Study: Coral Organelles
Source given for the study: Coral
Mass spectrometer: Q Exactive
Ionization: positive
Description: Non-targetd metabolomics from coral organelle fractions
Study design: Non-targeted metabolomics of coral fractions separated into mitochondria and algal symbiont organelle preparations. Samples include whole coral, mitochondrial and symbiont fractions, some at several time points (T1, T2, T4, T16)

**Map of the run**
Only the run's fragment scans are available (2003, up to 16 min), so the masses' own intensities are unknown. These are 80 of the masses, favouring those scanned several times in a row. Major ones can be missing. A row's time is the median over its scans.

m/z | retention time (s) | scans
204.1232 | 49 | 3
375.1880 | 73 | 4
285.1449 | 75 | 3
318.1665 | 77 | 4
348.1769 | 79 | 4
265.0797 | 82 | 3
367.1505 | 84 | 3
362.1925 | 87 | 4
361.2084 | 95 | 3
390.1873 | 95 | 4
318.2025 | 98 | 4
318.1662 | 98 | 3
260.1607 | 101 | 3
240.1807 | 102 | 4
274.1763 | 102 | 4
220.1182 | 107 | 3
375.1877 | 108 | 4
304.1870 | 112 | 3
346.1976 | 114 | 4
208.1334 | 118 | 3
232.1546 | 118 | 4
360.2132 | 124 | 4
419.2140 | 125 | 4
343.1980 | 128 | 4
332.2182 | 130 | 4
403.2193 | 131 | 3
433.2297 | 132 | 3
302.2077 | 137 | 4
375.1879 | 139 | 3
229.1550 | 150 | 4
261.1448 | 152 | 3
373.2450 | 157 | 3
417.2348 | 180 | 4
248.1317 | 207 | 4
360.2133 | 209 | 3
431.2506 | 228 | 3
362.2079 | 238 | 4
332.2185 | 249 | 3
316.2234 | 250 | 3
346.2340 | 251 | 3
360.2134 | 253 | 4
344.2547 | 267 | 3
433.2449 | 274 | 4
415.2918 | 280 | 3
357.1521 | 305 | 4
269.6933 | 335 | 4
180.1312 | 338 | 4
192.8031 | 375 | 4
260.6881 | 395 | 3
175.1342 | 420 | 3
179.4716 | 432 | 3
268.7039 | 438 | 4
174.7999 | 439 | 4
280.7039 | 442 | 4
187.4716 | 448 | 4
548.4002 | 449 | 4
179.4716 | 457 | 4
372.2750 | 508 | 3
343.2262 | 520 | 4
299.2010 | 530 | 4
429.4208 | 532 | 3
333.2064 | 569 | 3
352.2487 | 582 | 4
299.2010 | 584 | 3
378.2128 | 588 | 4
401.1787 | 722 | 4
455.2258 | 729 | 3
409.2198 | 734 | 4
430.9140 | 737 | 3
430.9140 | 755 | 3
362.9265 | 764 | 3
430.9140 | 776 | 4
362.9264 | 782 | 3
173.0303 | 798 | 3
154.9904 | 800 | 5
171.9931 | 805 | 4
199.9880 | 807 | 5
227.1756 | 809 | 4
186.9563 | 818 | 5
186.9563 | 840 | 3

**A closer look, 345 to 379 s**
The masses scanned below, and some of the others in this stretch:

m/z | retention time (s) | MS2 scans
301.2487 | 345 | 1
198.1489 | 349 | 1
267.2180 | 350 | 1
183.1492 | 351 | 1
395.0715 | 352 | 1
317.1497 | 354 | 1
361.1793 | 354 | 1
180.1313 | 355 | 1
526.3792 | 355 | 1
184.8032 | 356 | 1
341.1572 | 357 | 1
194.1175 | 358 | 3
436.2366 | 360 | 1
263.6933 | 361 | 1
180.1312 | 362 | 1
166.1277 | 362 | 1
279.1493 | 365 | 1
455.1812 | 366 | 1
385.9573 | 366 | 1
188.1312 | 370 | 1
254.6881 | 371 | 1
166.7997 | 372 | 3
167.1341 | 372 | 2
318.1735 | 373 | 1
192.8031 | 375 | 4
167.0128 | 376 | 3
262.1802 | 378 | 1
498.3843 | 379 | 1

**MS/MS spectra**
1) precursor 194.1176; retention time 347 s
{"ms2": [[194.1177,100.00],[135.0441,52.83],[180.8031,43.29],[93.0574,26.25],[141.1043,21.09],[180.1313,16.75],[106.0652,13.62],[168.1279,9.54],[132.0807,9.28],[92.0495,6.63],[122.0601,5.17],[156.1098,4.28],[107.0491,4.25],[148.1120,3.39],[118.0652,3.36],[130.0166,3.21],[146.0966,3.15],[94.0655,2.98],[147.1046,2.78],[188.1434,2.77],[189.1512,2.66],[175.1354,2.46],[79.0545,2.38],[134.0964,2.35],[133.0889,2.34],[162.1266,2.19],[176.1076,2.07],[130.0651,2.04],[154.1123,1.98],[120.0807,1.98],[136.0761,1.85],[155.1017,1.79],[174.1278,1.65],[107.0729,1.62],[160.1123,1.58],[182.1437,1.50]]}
Ion formula C11H16NO2+; adduct and structure open. (p = 0.98).
Assigned peaks: 194.1177 C11H16NO2+ precursor; 148.1120 C10H14N+ (loss of CH2O2); 146.0966 C10H12N+ (loss of CH4O2); 135.0441 C8H7O2+ (loss of C3H9N); 134.0964 C9H12N+ (loss of C2H4O2); 132.0807 C9H10N+ (loss of C2H6O2); 122.0601 C7H8NO+ (loss of C4H8O); 118.0652 C8H8N+ (loss of C3H8O2); 107.0491 C7H7O+ (loss of C4H9NO); 106.0652 C7H8N+ (loss of C4H8O2); 94.0655 C6H8N+ (loss of C5H8O2); 93.0574 C6H7N+•; 92.0495 C6H6N+ (loss of C5H10O2); 79.0545 C6H7+ (loss of C5H9NO2)

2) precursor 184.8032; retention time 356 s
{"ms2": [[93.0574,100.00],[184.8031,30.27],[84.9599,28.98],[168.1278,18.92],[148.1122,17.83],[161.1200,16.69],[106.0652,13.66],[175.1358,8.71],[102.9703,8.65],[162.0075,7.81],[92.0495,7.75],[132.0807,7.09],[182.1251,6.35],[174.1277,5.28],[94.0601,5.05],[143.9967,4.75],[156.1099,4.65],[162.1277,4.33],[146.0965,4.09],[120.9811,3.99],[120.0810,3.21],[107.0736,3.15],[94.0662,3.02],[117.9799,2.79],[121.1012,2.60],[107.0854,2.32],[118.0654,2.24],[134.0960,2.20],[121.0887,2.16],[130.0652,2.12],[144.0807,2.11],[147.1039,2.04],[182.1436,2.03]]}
No confident formula. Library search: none.

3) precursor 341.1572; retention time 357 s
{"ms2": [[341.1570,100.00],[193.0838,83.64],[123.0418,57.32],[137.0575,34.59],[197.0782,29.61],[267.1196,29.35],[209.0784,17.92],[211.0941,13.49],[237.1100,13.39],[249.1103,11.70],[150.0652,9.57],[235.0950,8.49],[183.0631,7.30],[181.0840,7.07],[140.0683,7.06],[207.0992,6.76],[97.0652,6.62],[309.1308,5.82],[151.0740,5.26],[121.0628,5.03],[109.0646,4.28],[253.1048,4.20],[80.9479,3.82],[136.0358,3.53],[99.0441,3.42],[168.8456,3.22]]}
Ion C15H26NaO7+, likely [M+Na]+ of C15H26O7; structure open. (p = 0.72).
Assigned peaks: 341.1570 C15H26NaO7+ precursor; 309.1308 C14H22NaO6+ (loss of CH4O); 267.1196 C12H20NaO5+ (loss of C3H6O2); 253.1048 C11H18NaO5+ (loss of C4H8O2); 249.1103 C12H18NaO4+ (loss of C3H8O3); 237.1100 C11H18NaO4+ (loss of C4H8O3); 235.0950 C11H16NaO4+ (loss of C4H10O3); 211.0941 C9H16NaO4+ (loss of C6H10O3); 209.0784 C9H14NaO4+ (loss of C6H12O3); 207.0992 C10H16NaO3+ (loss of C5H10O4); 197.0782 C8H14NaO4+ (loss of C7H12O3); 193.0838 C9H14NaO3+ (loss of C6H12O4); 183.0631 C7H12NaO4+ (loss of C8H14O3); 181.0840 C8H14NaO3+ (loss of C7H12O4); 151.0740 C7H12NaO2+ (loss of C8H14O5); 137.0575 C6H10NaO2+; 123.0418 C5H8NaO2+; 121.0628 C6H10NaO+; 109.0646 C7H9O+; 99.0441 C5H7O2+; 97.0652 C6H9O+

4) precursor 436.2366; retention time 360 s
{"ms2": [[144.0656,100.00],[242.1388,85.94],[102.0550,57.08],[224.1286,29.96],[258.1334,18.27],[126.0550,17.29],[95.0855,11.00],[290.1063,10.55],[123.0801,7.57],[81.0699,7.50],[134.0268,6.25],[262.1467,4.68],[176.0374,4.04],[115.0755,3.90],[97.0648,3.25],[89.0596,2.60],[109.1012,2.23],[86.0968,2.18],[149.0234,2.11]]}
Fragments with one fitting formula: 144.0656 C6H10NO3+, 126.0550 C6H8NO2+, 123.0801 C8H11O+, 102.0550 C4H8NO2+, 95.0855 C7H11+, 81.0699 C6H9+. Ranked ion formulas (unconfirmed): C20H38NO7S+ 0.47. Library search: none.

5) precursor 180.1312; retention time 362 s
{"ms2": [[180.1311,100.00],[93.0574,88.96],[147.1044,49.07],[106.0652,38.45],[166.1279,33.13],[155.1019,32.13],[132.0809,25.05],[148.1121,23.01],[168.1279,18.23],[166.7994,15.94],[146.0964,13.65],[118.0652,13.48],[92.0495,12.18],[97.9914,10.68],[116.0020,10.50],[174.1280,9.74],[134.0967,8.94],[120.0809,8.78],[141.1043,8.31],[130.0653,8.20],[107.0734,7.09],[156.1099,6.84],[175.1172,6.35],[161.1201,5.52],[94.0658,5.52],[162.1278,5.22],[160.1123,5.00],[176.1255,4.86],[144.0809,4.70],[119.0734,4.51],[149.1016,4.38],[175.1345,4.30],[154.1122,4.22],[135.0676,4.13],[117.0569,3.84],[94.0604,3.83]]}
No confident formula. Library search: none.

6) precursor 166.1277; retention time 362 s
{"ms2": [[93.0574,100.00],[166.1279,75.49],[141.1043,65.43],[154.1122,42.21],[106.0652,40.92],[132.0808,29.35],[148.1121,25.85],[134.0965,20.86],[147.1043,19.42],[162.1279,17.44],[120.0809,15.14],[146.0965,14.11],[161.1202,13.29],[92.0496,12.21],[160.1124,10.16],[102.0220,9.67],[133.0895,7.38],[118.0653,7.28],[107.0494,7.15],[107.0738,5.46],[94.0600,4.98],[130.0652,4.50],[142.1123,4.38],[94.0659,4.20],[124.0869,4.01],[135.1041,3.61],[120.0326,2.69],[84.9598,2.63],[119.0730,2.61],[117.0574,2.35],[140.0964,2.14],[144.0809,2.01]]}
No confident formula. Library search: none.

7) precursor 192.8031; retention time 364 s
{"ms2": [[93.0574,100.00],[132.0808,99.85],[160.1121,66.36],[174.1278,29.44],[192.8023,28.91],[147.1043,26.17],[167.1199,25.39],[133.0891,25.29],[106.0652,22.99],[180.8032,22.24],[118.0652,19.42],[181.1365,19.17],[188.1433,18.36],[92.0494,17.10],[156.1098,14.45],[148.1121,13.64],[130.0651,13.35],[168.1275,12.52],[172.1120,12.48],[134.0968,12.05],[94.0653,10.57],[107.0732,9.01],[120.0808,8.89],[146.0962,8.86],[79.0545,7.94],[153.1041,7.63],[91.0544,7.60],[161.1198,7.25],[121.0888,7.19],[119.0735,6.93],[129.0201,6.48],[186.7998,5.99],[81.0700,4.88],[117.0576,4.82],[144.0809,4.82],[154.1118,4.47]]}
No confident formula. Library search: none.

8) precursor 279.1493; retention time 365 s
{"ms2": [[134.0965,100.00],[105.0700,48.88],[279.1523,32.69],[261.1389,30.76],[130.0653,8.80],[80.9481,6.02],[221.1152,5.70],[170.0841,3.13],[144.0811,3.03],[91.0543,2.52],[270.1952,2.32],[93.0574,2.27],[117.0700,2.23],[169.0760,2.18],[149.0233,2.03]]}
[M+H]+ of C18H18N2O, probably 1-(1H-indol-3-yl)-2-(2-phenylethylamino)ethanone, O=C(CNCCc1ccccc1)c1c[nH]c2ccccc12. (p = 0.74). Class: Indoles and derivatives.
Chance of each structure for C18H18N2O [M+H]+: 1-(1H-indol-3-yl)-2-(2-phenylethylamino)ethanone, O=C(CNCCc1ccccc1)c1c[nH]c2ccccc12: 74%; not listed: 26%
Assigned peaks: 279.1523 C18H19N2O+ precursor; 261.1389 C18H17N2+ (loss of H2O); 134.0965 C9H12N+ from *CNCCc1ccccc1; 130.0653 C9H8N+ indolylmethyl (quinolinium); 105.0700 C8H9+ from *CCc1ccccc1

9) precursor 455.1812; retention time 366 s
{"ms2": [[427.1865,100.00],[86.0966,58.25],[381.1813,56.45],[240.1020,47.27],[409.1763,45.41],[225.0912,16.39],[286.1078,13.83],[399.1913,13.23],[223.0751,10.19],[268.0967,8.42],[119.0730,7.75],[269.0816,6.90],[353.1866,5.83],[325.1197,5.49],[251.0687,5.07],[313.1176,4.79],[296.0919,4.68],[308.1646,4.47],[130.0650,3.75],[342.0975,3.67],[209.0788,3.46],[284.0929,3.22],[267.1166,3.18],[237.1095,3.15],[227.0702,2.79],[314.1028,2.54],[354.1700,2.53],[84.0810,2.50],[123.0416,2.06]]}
Ion C24H27N2O7+, likely [M+H]+ of C24H26N2O7; structure open. (p = 0.98).
Assigned peaks: 427.1865 C23H27N2O6+ (loss of CO); 409.1763 C23H25N2O5+ (loss of CH2O2); 399.1913 C22H27N2O5+ (loss of C2O2); 381.1813 C22H25N2O4+ (loss of C2H2O3); 353.1866 C21H25N2O3+ (loss of C3H2O4); 313.1176 C17H17N2O4+ (loss of C7H10O3); 308.1646 C20H22NO2+ (loss of C4H5NO5); 296.0919 C17H14NO4+ (loss of C7H13NO3); 286.1078 C16H16NO4+ (loss of C8H11NO3); 269.0816 C16H13O4+ (loss of C8H14N2O3); 268.0967 C16H14NO3+ (loss of C8H13NO4); 240.1020 C15H14NO2+; 225.0912 C15H13O2+; 223.0751 C15H11O2+; 86.0966 C5H12N+

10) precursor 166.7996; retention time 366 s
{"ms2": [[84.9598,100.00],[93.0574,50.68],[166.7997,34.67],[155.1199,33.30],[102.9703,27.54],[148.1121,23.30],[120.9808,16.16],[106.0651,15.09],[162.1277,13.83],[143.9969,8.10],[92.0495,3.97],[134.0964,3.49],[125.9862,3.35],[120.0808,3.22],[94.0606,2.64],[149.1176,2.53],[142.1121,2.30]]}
No confident formula. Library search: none.

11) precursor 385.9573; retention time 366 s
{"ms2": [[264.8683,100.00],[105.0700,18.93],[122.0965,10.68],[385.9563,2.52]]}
Fragments with one fitting formula: 122.0965 C8H12N+, 105.0700 C8H9+. No confident formula. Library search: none.

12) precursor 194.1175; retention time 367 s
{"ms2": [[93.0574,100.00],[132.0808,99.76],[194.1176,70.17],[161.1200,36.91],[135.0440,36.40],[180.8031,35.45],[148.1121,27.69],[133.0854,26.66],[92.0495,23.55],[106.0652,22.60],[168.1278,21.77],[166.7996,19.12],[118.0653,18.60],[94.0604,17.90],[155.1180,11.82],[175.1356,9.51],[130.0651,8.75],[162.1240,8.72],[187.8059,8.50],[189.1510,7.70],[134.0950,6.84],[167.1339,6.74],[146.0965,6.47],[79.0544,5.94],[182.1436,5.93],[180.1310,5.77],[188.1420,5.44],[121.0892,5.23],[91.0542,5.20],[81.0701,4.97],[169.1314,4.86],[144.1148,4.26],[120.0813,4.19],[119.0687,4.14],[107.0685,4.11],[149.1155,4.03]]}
Ion C11H16NO2+, likely [M+H]+ of C11H15NO2; structure open. (p = 0.75).
Assigned peaks: 194.1176 C11H16NO2+ precursor; 148.1121 C10H14N+ (loss of CH2O2); 146.0965 C10H12N+ (loss of CH4O2); 135.0440 C8H7O2+ (loss of C3H9N); 132.0808 C9H10N+ (loss of C2H6O2); 130.0651 C9H8N+; 120.0813 C8H10N+ (loss of C3H6O2); 118.0653 C8H8N+ (loss of C3H8O2); 106.0652 C7H8N+ (loss of C4H8O2); 93.0574 C6H7N+•; 92.0495 C6H6N+ (loss of C5H10O2); 91.0542 C7H7+ (loss of C4H9NO2); 81.0701 C6H9+ (loss of C5H7NO2); 79.0544 C6H7+ (loss of C5H9NO2)

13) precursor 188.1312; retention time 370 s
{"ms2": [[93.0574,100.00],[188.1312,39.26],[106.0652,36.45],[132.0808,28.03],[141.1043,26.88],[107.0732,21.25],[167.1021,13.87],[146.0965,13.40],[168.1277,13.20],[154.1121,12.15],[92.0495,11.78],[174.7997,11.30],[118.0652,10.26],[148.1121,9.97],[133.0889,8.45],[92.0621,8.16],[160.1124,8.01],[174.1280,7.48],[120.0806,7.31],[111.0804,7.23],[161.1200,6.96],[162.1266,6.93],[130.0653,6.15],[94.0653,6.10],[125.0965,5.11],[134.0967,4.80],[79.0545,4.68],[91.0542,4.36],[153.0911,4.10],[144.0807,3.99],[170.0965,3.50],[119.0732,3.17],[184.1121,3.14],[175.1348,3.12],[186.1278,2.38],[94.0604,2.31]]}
Fragments with one fitting formula: 174.1280 C12H16N+, 160.1124 C11H14N+, 148.1121 C10H14N+, 146.0965 C10H12N+, 132.0808 C9H10N+, 130.0653 C9H8N+, 120.0806 C8H10N+, 118.0652 C8H8N+. No confident formula. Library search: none.

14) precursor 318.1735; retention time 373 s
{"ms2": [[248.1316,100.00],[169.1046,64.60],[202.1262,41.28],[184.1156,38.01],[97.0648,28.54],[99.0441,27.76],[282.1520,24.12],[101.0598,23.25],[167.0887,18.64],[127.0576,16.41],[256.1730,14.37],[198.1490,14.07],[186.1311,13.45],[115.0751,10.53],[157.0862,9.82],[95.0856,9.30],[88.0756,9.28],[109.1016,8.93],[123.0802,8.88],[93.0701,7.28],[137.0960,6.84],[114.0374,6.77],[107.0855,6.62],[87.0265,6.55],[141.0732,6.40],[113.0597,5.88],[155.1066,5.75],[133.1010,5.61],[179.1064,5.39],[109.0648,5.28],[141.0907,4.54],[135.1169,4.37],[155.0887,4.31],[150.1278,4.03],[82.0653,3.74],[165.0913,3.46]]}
Ion C15H28NO4S+, likely [M+H]+ of C15H27NO4S; structure open. (p = 0.85).
Assigned peaks: 282.1520 C15H24NO2S+ (loss of 2 H2O); 256.1730 C14H26NOS+ (loss of CH2O3); 248.1316 C11H22NO3S+ (loss of C4H6O); 202.1262 C10H20NOS+ (loss of C5H8O3); 198.1490 C11H20NO2+ (loss of C4H8O2S); 186.1311 C10H20NS+ (loss of C5H8O4); 184.1156 C10H18NS+ (loss of C5H10O4); 179.1064 C11H15O2+; 169.1046 C10H17S+ (loss of C5H11NO4); 167.0887 C10H15S+ (loss of C5H13NO4); 157.0862 C8H13O3+ (loss of C7H15NOS); 155.1066 C9H15O2+ (loss of C6H13NO2S); 155.0887 C9H15S+ (loss of C6H13NO4); 150.1278 C10H16N+ (loss of C5H12O4S); 141.0907 C8H13O2+ (loss of C7H15NO2S); 141.0732 C8H13S+ (loss of C7H15NO4); 137.0960 C9H13O+ (loss of C6H15NO3S); 135.1169 C10H15+ (loss of C5H13NO4S); 133.1010 C10H13+; 127.0576 C7H11S+ (loss of C8H17NO4); 123.0802 C8H11O+ (loss of C7H17NO3S); 115.0751 C6H11O2+; 114.0374 C5H8NS+; 113.0597 C6H9O2+; 109.1016 C8H13+; 109.0648 C7H9O+; 107.0855 C8H11+; 101.0598 C5H9O2+; 99.0441 C5H7O2+; 97.0648 C6H9O+; 95.0856 C7H11+; 93.0701 C7H9+; 88.0756 C4H10NO+; 87.0265 C4H7S+

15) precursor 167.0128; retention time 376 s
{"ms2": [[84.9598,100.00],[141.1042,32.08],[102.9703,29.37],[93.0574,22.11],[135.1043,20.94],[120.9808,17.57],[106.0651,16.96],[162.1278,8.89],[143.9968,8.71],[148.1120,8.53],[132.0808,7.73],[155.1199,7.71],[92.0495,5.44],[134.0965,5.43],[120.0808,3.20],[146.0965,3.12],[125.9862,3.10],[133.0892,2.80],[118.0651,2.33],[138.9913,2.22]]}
Reads as inorganic or metal-containing ion. A better scan would help confirm this. (p = 0.78)

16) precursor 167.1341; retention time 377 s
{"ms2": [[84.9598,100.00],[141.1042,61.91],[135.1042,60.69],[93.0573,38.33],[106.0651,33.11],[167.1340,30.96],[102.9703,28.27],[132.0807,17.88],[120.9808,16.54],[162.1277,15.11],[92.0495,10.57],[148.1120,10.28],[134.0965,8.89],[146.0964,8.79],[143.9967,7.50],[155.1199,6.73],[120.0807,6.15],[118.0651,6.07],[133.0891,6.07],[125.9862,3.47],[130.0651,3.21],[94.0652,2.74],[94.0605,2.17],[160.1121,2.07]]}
No confident formula. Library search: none.

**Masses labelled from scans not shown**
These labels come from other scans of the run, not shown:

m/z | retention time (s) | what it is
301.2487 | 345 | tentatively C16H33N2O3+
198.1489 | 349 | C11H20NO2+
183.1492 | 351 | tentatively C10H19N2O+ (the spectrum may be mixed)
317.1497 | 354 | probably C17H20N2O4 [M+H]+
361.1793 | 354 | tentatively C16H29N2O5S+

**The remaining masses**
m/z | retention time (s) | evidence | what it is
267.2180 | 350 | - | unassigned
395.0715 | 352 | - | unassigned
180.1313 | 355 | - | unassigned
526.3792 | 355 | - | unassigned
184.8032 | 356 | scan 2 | unassigned
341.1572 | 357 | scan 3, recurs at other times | probably C15H26O7 [M+Na]+ (perhaps background, or a peak's tail)
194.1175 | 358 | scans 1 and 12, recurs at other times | probably C11H15NO2 [M+H]+ (perhaps background, or a peak's tail)
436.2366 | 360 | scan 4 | unassigned
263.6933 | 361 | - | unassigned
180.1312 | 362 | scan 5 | unassigned
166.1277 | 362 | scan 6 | unassigned
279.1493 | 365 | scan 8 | likely 1-(1H-indol-3-yl)-2-(2-phenylethylamino)ethanone, C18H18N2O [M+H]+
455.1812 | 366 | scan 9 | probably C24H26N2O7 [M+H]+
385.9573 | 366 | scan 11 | unassigned
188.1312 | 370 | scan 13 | unassigned
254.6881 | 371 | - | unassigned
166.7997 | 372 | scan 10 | unassigned
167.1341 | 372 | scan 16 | unassigned
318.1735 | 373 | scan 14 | probably C15H27NO4S [M+H]+
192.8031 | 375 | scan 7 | unassigned
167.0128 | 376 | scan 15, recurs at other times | probably an inorganic or metal-containing ion (perhaps background, or a peak's tail)
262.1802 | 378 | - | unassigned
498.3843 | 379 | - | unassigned